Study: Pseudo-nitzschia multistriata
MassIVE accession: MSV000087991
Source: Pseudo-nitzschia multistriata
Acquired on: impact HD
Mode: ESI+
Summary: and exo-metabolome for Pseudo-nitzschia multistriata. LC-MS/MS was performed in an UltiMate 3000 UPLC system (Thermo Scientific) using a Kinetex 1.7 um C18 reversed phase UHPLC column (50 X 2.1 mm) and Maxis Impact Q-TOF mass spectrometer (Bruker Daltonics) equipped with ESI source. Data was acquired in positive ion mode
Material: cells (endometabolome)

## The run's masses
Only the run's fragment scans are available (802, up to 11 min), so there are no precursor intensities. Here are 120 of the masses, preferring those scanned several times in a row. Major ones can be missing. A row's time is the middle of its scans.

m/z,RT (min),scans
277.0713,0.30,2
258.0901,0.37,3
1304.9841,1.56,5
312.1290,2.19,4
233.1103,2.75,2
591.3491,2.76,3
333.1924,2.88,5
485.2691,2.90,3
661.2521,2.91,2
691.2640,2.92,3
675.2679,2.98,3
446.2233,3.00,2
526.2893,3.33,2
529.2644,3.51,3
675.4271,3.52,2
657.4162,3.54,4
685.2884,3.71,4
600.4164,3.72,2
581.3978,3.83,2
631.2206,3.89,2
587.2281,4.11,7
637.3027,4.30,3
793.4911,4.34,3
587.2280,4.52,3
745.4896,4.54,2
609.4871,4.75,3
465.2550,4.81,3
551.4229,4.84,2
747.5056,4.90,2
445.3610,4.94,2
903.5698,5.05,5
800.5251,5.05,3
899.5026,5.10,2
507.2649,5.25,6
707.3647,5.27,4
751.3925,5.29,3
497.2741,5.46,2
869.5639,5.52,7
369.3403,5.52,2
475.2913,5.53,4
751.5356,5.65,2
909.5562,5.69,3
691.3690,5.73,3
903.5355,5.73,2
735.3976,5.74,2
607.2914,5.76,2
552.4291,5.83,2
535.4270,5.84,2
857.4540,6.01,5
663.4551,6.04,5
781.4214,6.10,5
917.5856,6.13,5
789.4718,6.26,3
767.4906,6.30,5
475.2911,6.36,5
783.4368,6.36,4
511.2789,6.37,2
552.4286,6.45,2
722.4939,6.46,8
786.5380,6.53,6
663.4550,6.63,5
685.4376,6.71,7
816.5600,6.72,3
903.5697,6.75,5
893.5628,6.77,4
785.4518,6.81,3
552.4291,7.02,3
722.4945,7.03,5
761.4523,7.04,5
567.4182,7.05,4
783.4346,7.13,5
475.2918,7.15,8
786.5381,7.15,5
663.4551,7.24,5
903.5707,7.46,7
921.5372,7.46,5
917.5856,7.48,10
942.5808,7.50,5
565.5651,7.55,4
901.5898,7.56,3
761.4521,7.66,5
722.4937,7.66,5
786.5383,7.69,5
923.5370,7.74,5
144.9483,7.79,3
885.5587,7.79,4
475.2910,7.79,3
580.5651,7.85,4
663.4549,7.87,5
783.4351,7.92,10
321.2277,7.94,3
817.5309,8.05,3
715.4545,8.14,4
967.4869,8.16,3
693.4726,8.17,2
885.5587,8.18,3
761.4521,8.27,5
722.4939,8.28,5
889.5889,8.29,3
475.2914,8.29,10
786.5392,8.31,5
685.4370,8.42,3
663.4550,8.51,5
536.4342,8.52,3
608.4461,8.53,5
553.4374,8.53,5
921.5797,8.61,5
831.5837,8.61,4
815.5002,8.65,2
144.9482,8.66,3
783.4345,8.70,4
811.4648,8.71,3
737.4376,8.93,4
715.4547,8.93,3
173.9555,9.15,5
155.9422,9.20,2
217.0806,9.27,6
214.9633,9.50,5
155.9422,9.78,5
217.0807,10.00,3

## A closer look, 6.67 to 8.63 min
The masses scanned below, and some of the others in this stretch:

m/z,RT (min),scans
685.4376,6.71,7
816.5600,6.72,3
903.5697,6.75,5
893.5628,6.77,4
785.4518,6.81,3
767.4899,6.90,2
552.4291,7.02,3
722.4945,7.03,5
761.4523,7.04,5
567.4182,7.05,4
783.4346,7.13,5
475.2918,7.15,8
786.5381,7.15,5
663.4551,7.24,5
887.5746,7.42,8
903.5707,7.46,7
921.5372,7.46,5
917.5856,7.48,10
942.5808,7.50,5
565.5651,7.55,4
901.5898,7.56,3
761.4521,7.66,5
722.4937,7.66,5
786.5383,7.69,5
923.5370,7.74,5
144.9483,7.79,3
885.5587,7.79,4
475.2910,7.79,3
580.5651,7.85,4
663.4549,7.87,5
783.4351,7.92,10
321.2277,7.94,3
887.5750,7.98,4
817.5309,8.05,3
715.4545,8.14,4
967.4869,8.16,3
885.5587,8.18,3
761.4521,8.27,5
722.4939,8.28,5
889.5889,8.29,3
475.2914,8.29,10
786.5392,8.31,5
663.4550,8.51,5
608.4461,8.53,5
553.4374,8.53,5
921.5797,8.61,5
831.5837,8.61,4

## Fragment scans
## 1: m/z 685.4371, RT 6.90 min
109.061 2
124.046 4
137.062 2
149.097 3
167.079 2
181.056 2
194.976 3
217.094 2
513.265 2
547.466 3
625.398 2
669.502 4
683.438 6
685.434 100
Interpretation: Ion formula C42H63NaO4P+; adduct and structure open. Another ion of the same compound would help confirm this.

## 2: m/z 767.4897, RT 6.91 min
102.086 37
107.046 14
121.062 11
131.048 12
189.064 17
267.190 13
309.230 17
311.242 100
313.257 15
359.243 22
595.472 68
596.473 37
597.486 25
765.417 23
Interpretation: Best ion formula, uncertain: C42H72O10P+. Some main peaks are unassigned, so the spectrum may be mixed.

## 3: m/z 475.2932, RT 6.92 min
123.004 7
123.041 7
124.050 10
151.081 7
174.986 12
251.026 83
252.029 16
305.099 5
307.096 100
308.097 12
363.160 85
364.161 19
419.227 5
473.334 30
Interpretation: Fragments with one fitting formula: 124.050 C5H6N3O+. No confident formula. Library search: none.

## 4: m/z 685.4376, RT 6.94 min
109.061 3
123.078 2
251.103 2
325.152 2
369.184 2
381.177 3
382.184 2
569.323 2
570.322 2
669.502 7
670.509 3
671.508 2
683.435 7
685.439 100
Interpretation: Ion formula C42H63NaO4P+; adduct and structure open. Another ion of the same compound would help confirm this.

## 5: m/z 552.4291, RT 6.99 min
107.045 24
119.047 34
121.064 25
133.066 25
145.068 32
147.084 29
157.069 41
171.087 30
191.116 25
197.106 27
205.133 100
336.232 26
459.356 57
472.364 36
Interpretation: Fragments with one fitting formula: 171.087 C6H11N4O2+. No confident formula. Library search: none.

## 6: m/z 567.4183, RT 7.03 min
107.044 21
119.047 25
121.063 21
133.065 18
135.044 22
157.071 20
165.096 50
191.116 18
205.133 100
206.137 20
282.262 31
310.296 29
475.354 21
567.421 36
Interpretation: No confident formula. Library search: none.

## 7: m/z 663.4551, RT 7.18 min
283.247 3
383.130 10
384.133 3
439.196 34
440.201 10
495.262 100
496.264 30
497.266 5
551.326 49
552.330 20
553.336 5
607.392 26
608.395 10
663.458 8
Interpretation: Losses from the precursor: C4H8 to 607.392. Ion formula C42H64O4P+; adduct and structure open. This scan alone may not settle the call.

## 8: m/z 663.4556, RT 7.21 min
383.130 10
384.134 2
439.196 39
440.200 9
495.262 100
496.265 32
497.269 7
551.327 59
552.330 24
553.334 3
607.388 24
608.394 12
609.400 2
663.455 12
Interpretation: Ion formula C42H64O4P+; adduct and structure open. This scan alone may not settle the call.

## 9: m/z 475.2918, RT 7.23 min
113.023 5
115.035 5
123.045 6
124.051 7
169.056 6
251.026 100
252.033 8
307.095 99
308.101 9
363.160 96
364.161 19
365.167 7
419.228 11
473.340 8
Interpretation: Losses from the precursor: C4H8 to 419.228. Fragments with one fitting formula: 124.051 C5H6N3O+, 123.045 C7H7O2+, 113.023 C5H5O3+. No confident formula. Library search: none.

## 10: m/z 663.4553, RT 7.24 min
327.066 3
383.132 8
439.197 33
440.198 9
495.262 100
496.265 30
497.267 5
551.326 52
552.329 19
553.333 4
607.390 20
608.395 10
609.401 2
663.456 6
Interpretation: Losses from the precursor: C4H8 to 607.390. Ion formula C42H64O4P+; adduct and structure open. This scan alone may not settle the call.

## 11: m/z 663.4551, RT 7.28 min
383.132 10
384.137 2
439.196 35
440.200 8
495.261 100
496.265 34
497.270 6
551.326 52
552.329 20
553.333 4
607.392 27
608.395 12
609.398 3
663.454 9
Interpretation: Losses from the precursor: C4H8 to 607.392. Ion formula C42H64O4P+; adduct and structure open. This scan alone may not settle the call.

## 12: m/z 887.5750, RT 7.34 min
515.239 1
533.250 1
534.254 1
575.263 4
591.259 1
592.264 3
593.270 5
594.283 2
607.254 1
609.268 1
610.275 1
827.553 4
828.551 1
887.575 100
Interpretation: Losses from the precursor: C2H4O2 to 827.553. No confident formula. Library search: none.

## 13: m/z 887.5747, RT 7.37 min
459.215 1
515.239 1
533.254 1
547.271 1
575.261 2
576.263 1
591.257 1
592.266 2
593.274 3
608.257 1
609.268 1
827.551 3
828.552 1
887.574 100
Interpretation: Losses from the precursor: C2H4O2 to 827.551. No confident formula. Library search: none.

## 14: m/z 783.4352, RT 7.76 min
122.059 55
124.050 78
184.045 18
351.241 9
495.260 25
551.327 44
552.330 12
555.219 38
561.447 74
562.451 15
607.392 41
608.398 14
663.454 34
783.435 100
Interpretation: No confident formula. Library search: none.

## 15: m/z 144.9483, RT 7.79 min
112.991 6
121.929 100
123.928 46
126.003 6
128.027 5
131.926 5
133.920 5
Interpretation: Likely inorganic or metal-containing ion. Confidence 0.80.

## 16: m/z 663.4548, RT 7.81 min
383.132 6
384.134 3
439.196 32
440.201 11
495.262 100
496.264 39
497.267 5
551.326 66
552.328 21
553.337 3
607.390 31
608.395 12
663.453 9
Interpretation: Losses from the precursor: C4H8 to 607.390. Ion formula C42H64O4P+; adduct and structure open. This scan alone may not settle the call.

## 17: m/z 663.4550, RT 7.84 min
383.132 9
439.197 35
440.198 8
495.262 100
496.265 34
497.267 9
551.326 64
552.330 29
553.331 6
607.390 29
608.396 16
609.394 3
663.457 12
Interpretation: Losses from the precursor: C4H8 to 607.390. Ion formula C42H64O4P+; adduct and structure open. This scan alone may not settle the call.

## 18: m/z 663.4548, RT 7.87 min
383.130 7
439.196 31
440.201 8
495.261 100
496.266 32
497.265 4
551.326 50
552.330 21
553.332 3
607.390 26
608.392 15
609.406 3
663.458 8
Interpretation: Losses from the precursor: C4H8 to 607.390. Ion formula C42H64O4P+; adduct and structure open. This scan alone may not settle the call.

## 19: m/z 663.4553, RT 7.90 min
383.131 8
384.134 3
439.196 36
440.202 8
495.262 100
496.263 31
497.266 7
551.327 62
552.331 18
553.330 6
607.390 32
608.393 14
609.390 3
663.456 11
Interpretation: Ion formula C42H64O4P+; adduct and structure open. This scan alone may not settle the call.

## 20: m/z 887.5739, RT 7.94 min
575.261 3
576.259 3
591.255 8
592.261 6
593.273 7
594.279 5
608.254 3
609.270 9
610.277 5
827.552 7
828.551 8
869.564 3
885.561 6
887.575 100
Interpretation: Losses from the precursor: H2O to 869.564, C2H4O2 to 827.552. No confident formula. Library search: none.

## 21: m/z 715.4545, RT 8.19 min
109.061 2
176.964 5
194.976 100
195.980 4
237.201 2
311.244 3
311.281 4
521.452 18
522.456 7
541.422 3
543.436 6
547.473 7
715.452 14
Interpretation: Best ion formula, uncertain: C36H69NaO10P+. Another ion of the same compound would help confirm this.

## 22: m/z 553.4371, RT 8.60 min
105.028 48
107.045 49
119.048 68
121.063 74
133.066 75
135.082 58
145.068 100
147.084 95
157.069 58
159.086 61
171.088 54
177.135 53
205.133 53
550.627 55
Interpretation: Fragments with one fitting formula: 171.088 C6H11N4O2+. No confident formula. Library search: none.

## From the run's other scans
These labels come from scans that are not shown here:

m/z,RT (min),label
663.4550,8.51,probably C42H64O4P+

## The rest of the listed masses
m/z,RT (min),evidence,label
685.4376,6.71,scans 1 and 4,probably C42H63NaO4P+
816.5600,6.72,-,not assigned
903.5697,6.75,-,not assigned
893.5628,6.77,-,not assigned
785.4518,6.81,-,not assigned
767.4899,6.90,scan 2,tentatively C42H72O10P+ (the spectrum may be mixed)
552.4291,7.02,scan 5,not assigned
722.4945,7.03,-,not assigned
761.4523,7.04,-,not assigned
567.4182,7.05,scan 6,not assigned
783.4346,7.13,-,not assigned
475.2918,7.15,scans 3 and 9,not assigned
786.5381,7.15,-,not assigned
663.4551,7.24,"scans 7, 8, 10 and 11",probably C42H64O4P+
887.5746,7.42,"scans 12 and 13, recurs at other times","not assigned (perhaps background, or a peak's tail)"
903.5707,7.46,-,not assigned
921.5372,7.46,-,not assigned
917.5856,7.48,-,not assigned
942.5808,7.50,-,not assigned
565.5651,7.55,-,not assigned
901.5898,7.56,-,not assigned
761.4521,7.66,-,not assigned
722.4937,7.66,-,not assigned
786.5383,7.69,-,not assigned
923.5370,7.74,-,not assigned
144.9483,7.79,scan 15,probably an inorganic or metal-containing ion
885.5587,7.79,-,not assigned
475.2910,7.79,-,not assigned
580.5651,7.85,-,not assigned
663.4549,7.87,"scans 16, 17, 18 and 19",probably C42H64O4P+
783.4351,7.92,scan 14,not assigned
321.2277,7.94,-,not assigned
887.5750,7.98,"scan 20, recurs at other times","not assigned (perhaps background, or a peak's tail)"
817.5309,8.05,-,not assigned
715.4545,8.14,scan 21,tentatively C36H69NaO10P+
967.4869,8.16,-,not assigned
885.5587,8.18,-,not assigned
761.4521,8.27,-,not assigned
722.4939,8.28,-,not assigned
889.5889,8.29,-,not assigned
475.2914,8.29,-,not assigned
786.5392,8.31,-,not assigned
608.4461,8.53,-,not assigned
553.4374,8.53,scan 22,not assigned
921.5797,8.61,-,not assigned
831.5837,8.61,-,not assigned